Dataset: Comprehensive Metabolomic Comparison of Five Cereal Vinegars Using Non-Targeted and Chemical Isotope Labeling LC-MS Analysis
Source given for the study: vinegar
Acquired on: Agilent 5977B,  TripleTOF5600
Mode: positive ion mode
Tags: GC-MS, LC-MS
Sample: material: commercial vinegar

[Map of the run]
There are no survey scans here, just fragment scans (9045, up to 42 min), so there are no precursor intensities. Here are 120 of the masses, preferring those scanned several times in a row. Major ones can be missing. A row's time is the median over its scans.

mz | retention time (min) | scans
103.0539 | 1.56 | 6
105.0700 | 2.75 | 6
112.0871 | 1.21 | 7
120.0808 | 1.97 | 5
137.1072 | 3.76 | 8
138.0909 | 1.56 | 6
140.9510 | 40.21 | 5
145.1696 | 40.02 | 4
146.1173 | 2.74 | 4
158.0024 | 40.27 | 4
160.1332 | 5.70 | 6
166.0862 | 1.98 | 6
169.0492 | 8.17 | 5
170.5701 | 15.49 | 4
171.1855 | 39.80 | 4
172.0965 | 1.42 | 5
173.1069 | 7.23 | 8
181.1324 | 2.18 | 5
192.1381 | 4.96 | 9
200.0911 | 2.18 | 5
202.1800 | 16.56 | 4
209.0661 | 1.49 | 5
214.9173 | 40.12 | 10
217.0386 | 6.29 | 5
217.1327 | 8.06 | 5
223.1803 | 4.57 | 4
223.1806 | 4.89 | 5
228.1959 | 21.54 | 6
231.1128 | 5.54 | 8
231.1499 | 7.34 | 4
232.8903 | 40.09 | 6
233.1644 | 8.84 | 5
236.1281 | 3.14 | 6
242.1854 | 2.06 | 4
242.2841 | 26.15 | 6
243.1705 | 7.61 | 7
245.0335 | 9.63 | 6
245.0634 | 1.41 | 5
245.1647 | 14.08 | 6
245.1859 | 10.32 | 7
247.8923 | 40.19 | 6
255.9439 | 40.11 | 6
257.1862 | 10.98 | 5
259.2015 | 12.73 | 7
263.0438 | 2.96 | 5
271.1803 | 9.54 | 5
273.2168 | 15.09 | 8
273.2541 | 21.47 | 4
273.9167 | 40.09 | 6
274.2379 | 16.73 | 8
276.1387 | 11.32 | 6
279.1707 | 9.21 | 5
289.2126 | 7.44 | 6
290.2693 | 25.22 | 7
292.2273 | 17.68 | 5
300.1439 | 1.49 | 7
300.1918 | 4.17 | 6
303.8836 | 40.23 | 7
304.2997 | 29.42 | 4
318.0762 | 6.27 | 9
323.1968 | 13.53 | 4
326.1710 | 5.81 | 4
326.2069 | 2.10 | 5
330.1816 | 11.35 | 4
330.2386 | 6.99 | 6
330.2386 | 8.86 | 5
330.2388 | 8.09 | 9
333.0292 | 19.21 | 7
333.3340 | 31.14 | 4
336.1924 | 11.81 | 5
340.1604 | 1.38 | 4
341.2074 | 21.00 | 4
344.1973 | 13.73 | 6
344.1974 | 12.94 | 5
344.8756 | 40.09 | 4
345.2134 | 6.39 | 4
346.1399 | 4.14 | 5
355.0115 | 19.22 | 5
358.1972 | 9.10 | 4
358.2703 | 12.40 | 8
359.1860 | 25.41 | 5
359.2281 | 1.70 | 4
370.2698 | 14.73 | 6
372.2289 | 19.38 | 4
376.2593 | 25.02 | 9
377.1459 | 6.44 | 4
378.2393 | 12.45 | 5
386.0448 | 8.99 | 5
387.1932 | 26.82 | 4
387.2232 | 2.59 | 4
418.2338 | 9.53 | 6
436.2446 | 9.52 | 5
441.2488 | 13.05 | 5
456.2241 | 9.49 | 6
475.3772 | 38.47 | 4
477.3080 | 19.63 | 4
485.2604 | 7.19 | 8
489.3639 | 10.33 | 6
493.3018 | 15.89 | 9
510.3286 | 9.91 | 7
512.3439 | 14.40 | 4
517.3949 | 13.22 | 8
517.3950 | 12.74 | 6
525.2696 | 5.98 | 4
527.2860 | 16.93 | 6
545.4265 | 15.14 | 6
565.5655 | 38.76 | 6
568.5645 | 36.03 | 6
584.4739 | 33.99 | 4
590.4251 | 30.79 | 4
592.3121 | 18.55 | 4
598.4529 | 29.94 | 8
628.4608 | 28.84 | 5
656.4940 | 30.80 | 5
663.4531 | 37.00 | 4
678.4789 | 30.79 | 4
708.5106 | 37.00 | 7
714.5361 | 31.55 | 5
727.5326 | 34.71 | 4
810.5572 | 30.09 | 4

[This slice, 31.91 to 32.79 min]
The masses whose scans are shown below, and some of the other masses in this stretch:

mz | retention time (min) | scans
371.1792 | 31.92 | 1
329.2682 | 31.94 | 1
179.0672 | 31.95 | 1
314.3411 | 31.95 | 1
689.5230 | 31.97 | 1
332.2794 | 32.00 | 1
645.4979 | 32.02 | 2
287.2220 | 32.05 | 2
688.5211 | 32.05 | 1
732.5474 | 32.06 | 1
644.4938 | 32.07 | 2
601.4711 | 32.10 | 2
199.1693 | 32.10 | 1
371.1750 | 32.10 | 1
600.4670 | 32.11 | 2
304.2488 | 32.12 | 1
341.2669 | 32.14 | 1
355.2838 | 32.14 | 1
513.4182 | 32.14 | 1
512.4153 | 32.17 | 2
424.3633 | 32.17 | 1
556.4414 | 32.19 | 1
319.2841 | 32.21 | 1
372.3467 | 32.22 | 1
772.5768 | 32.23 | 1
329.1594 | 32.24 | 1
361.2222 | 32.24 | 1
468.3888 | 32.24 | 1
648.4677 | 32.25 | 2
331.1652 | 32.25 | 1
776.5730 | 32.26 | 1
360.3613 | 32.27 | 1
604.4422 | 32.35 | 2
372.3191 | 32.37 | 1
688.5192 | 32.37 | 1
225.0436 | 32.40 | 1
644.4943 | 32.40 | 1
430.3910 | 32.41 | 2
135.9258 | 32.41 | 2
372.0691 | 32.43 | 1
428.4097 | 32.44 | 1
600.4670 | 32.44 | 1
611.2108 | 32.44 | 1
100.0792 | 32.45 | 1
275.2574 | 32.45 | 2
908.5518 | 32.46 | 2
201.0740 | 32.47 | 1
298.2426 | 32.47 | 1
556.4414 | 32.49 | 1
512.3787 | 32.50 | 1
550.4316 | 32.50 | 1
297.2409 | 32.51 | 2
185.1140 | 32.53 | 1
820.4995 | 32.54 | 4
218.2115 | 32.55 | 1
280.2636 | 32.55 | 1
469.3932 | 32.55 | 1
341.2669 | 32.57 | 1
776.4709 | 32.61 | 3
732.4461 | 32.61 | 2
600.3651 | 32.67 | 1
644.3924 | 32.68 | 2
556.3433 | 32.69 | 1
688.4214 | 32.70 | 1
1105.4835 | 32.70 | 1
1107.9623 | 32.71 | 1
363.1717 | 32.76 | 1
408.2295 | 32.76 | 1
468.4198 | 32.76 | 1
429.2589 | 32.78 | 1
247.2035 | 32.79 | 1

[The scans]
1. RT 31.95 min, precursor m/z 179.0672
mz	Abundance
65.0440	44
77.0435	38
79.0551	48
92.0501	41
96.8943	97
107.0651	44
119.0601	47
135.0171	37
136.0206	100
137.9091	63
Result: Small ions: 119.0601 C7H7N2+, 79.0551 C6H7+. No confident formula. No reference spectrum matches.

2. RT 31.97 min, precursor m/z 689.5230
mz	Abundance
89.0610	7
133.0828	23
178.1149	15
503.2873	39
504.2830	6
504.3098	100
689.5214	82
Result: Ion formula C34H74NO12+; adduct and structure open. The selected precursor is its M+1 isotope peak.

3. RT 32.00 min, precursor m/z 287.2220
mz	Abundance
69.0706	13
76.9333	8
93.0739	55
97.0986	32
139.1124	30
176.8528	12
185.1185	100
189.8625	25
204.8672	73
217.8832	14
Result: Ion C16H31O4+, likely [M+H]+ of C16H30O4; structure open. Much of the strong signal is not assigned to this ion.

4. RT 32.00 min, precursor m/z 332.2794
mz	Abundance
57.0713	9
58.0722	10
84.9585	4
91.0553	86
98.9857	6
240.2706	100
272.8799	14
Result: Formula candidates: C18H38NO4+ 0.61. Assuming C18H38NO4+: fragments: 240.2706 C16H34N+, 91.0553 C7H7+. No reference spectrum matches.

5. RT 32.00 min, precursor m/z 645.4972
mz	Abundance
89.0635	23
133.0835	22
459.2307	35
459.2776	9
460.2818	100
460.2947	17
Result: Ion formula probably C32H70NO11+. The selected precursor is its M+1 isotope peak.

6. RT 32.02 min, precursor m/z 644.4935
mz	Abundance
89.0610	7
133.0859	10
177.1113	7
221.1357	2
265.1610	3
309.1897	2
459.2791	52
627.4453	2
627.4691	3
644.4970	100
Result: [M+NH4]+ of C32H66O11; a weak lead is CCCCCCCCCCCCOCCOCCOCCOCCOCCOCCOCCOCCOCCOCCO or something close to it. Class: Organooxygen compounds.
Candidates for C32H66O11 [M+NH4]+, with the chance of each: CCCCCCCCCCCCOCCOCCOCCOCCOCCOCCOCCOCCOCCOCCO (0.35); CCCCCCCCCCC(C)OCCOCCOCCOCCOCCOCCOCCOCCOCCOCCO (in silico) (0.03); not listed (0.62)
Peak formulas, by exact mass: 644.4970 = C32H70NO11+ (precursor); 627.4691 = C32H67O11+; 459.2791 = C20H43O11+; 309.1897 = C14H29O7+; 265.1610 = C19H21O+; 177.1113 = C8H17O4+; 133.0859 = C6H13O3+; 89.0610 = C4H9O2+

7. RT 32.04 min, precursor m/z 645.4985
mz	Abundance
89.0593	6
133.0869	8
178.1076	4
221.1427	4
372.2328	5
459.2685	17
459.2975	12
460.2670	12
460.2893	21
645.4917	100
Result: Ion formula probably C32H70NO11+. The selected precursor is its M+1 isotope peak.

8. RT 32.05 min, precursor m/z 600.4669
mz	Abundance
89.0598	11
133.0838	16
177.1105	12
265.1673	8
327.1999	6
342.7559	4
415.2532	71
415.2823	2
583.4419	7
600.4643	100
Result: Likely Polidocanol, CCCCCCCCCCCCOCCOCCOCCOCCOCCOCCOCCOCCOCCO or a close isomer (C30H62O10, [M+NH4]+). Class: Organooxygen compounds.
Peak formulas, by exact mass: 600.4643 = C30H66NO10+ (precursor); 583.4419 = C30H63O10+; 415.2532 = C18H39O10+; 327.1999 = C14H31O8+; 265.1673 = C15H23NO3+•; 89.0598 = C4H9O2+

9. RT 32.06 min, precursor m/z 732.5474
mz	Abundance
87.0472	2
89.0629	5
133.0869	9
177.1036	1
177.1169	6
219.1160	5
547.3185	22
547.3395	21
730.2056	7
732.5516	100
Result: Ion formula probably C36H78NO13+. The call may need more than this one scan.

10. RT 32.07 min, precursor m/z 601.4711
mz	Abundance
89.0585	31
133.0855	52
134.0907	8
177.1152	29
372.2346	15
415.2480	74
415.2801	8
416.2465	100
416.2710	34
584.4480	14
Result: Ion formula C30H66NO10+; adduct and structure open. The selected precursor is its M+1 isotope peak.

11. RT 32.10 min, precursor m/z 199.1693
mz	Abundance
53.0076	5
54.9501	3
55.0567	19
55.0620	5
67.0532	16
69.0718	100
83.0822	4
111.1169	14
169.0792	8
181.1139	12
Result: Ion formula C12H23O2+; adduct and structure open. This scan alone may not settle the call. Much of the strong signal is not assigned to this ion.

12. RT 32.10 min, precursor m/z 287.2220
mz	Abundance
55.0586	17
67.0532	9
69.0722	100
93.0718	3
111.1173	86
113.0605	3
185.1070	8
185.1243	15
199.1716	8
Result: Ion formula probably C16H31O4+. This scan alone may not settle the call. Much of the strong signal is not assigned to this ion.

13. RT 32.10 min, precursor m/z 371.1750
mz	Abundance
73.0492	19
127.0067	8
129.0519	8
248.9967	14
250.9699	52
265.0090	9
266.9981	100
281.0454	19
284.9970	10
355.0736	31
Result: Reads as siloxane background ion.

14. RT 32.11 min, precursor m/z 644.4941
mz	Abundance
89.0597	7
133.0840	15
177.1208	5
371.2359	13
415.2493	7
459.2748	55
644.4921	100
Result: Ion formula C32H70NO11+; adduct and structure open. This scan alone may not settle the call.

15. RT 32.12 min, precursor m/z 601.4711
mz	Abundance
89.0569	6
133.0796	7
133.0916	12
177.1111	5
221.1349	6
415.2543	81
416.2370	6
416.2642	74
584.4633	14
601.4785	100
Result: Ion formula C30H66NO10+; adduct and structure open. The selected precursor is its M+1 isotope peak.

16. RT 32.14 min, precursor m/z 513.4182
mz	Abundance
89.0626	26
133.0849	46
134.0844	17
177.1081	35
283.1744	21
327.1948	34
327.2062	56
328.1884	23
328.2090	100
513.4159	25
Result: Ion formula probably C26H58NO8+. The selected precursor is its M+1 isotope peak.

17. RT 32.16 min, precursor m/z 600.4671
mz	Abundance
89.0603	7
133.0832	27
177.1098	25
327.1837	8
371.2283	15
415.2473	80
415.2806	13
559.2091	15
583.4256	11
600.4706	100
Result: Ion formula C30H66NO10+; adduct and structure open. This scan alone may not settle the call. Much of the strong signal is not assigned to this ion.

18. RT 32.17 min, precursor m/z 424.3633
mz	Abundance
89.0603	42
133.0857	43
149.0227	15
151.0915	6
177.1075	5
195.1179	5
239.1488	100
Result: Likely Laureth-5, CCCCCCCCCCCCOCCOCCOCCOCCOCCO or a close isomer (C22H46O6, [M+NH4]+). Class: Organooxygen compounds.
Candidates for C22H46O6 [M+NH4]+, with the chance of each: Laureth-5, CCCCCCCCCCCCOCCOCCOCCOCCOCCO (0.48); CCCCCCCCCCC(C)OCCOCCOCCOCCOCCO (0.17); CCCCCCCCCC(CC)OCCOCCOCCOCCOCCO (0.09); CCCCCCCC(CCCC)OCCOCCOCCOCCOCCO (0.04); not listed (0.22)
Peak formulas, by exact mass: 239.1488 = C10H23O6+

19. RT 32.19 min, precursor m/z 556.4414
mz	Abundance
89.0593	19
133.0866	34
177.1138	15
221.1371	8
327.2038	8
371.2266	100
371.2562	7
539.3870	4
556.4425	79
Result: Likely Octaethylene glycol monododecyl ether, CCCCCCCCCCCCOCCOCCOCCOCCOCCOCCOCCOCCO or a close isomer (C28H58O9, [M+NH4]+). Class: Organooxygen compounds.
Peak formulas, by exact mass: 556.4425 = C28H62NO9+ (precursor); 371.2266 = C16H35O9+; 327.2038 = C14H31O8+; 221.1371 = C10H21O5+; 133.0866 = C6H13O3+; 89.0593 = C4H9O2+

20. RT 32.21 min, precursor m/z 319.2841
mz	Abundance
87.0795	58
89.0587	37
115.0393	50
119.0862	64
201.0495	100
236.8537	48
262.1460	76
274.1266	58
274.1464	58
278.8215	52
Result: Small ions: 119.0862 C9H11+, 115.0393 C5H7O3+, 89.0587 C4H9O2+. No confident formula. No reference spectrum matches.

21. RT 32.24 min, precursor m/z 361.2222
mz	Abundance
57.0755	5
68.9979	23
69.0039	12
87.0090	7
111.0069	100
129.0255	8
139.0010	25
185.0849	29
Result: [M+H]+ of C18H32O7; best candidate, uncertain: Tributyl citrate, CCCCOC(=O)CC(O)(CC(=O)OCCCC)C(=O)OCCCC. Class: Carboxylic acids and derivatives.
Candidates for C18H32O7 [M+H]+, with the chance of each: Tributyl citrate, CCCCOC(=O)CC(O)(CC(=O)OCCCC)C(=O)OCCCC (0.61); tris(2-methylpropyl) 2-hydroxypropane-1,2,3-tricarboxylate, CC(C)COC(=O)CC(O)(CC(=O)OCC(C)C)C(=O)OCC(C)C (0.14); tributan-2-yl 2-hydroxypropane-1,2,3-tricarboxylate, CCC(C)OC(=O)CC(O)(CC(=O)OC(C)CC)C(=O)OC(C)CC (0.03); not listed (0.22)
Peak formulas, by exact mass: 111.0069 = C5H3O3+; 68.9979 = C3HO2+

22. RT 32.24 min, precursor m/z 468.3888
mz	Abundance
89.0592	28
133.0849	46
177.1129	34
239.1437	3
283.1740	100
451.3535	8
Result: Ion C24H54NO7+, likely [M+NH4]+ of C24H50O7; structure open. Class: Organooxygen compounds.
Candidates for C24H50O7 [M+NH4]+, with the chance of each: Hexaethylene glycol monododecyl ether, CCCCCCCCCCCCOCCOCCOCCOCCOCCOCCO (0.45); CCCCCCCCCCC(C)OCCOCCOCCOCCOCCOCCO (in silico) (0.04); CCCCCCCC(CCCC)OCCOCCOCCOCCOCCOCCO (0.03); not listed (0.48)
Peak formulas, by exact mass: 283.1740 = C12H27O7+

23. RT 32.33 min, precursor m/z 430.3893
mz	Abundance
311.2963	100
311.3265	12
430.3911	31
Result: Ion formula probably C25H52NO4+.
Peak formulas, by exact mass: 430.3911 = C25H52NO4+ (precursor); 311.2963 = C20H39O2+

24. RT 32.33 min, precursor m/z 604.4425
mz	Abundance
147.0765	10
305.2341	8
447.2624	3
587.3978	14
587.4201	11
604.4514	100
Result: Mass differences fit NH3 to 587.4201. Small ions: 147.0765 C5H11N2O3+. No confident formula. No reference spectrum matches.

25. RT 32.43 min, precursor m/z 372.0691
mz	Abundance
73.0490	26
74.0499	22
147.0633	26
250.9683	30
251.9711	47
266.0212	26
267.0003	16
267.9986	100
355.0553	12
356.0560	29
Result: Formula candidates: C15H14F3N3O3P+ 0.10. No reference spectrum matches.

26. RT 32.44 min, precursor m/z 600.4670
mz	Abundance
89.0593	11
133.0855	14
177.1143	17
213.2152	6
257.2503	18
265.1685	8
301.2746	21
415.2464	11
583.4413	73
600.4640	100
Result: Mass differences fit NH3 to 583.4413. Small ions: 89.0593 C4H9O2+. No confident formula. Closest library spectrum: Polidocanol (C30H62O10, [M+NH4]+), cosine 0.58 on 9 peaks; too weak to name it.

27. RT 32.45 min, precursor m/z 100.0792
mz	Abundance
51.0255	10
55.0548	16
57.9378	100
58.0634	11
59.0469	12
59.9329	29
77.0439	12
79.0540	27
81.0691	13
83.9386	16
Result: No confident formula. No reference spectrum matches.

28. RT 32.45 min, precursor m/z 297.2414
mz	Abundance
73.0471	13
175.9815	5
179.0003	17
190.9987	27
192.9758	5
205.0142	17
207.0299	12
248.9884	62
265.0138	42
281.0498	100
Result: Reads as siloxane background ion.

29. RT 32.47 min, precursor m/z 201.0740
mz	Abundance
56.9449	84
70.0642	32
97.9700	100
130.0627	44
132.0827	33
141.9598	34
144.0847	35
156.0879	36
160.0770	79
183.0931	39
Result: Small ions: 70.0642 C4H8N+. No confident formula. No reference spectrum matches.

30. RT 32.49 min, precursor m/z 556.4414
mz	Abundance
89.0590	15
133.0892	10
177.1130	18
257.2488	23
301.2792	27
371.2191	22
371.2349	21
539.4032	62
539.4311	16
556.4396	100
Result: Ion formula C28H62NO9+; adduct and structure open.

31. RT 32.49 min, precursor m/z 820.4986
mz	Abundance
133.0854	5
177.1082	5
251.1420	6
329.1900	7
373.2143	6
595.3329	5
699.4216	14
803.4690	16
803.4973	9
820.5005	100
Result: No confident formula. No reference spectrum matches.

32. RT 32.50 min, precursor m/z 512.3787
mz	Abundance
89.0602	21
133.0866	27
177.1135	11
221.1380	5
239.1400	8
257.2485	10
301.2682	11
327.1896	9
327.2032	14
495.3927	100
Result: Small ions: 133.0866 C6H13O3+, 89.0602 C4H9O2+. No confident formula. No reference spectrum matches.

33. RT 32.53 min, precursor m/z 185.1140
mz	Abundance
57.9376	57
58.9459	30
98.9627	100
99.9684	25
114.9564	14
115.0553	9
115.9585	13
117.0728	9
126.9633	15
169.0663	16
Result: Reads as inorganic or metal-containing ion.

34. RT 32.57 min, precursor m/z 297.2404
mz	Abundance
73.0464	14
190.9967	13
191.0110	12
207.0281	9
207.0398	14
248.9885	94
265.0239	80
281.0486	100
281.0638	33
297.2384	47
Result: Reads as siloxane background ion.

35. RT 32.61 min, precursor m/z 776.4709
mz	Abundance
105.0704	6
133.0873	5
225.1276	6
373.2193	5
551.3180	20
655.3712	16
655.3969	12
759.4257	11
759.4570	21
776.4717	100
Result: Small ions: 105.0704 C8H9+. No confident formula. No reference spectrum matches.

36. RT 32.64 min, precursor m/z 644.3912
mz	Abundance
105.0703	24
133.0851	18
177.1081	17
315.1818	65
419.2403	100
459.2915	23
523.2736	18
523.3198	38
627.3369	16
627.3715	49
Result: Small ions: 105.0703 C8H9+. No confident formula. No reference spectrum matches.

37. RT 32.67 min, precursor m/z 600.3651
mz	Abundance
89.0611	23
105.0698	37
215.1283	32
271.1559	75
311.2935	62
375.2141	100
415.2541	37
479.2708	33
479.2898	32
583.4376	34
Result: Small ions: 105.0698 C8H9+. No confident formula. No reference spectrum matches.

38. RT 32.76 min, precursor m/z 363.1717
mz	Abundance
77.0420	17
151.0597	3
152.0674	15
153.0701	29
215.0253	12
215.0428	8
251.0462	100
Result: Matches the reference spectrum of 2-Ethylhexyl diphenyl phosphate. Formula C20H27O4P, ion [M+H]+, structure CCCCC(CC)COP(=O)(Oc1ccccc1)Oc1ccccc1. Compound class: Organic phosphoric acids and derivatives.
Peak formulas, by exact mass: 251.0462 = C12H12O4P+; 153.0701 = C12H9+

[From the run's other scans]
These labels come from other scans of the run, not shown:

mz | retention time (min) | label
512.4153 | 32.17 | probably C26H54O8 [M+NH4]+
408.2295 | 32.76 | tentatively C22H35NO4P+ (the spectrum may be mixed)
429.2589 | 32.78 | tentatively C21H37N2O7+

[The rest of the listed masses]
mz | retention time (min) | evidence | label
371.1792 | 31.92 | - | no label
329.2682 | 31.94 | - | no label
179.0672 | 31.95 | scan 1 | no label
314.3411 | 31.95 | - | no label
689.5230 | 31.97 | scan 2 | perhaps an isotope peak of C34H74NO12+
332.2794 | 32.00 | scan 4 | no label
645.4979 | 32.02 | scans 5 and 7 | perhaps an isotope peak of C32H70NO11+
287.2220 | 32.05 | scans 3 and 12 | probably C16H30O4 [M+H]+ (the spectrum may be mixed)
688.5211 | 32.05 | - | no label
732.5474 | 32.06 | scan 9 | tentatively C36H78NO13+
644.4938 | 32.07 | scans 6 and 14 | tentatively CCCCCCCCCCCCOCCOCCOCCOCCOCCOCCOCCOCCOCCOCCO or an isomer, C32H66O11 [M+NH4]+, usually a lab contaminant
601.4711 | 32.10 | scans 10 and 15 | perhaps an isotope peak of C30H66NO10+
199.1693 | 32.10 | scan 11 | probably C12H23O2+ (the spectrum may be mixed)
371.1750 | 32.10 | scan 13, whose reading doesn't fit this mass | no label
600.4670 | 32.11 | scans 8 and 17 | likely Polidocanol or an isomer, C30H62O10 [M+NH4]+, usually a lab contaminant
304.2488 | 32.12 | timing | probably [M+NH4]+ of the molecule that gives 287.2220 (C16H30O4)
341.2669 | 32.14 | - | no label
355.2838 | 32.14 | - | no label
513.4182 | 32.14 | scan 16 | perhaps an isotope peak of C26H58NO8+
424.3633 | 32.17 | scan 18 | likely Laureth-5 or an isomer, C22H46O6 [M+NH4]+, usually a lab contaminant
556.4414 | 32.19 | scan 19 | likely Octaethylene glycol monododecyl ether or an isomer, C28H58O9 [M+NH4]+, usually a lab contaminant
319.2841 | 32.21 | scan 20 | no label
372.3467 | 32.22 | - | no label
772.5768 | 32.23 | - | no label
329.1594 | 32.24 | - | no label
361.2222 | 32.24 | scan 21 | tentatively Tributyl citrate, C18H32O7 [M+H]+, usually a lab contaminant
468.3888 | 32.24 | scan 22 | probably C24H50O7 [M+NH4]+
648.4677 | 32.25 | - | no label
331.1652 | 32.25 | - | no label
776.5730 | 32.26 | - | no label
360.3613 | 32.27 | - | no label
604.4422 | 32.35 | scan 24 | no label
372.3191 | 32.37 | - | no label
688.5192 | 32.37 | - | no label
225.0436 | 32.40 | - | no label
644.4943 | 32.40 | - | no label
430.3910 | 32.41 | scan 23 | tentatively C25H52NO4+
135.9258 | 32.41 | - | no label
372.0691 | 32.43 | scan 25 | no label
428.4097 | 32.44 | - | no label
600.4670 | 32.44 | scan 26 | no label
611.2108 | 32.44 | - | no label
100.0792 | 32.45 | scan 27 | no label
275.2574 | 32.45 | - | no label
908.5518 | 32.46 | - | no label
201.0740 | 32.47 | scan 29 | no label
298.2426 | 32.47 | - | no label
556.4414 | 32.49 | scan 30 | probably C28H62NO9+
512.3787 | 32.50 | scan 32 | no label
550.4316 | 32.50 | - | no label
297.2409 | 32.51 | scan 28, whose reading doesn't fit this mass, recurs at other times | no label (perhaps background, or a peak's tail)
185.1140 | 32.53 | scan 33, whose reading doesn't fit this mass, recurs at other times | no label (perhaps background, or a peak's tail)
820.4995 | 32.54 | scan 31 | no label
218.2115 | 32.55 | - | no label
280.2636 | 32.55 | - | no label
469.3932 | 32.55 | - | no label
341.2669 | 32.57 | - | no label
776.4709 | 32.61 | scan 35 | no label
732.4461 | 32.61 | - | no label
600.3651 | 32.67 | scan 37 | no label
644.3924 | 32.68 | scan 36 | no label
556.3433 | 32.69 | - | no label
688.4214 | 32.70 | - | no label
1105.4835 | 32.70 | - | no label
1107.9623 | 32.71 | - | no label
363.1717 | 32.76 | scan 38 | putatively 2-Ethylhexyl diphenyl phosphate, C20H27O4P [M+H]+, usually a lab contaminant
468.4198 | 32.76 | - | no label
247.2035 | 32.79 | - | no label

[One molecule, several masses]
- At 32.05 min, 2 masses probably come from one molecule, C16H30O4: 287.2220 [M+H]+ and 304.2488 [M+NH4]+.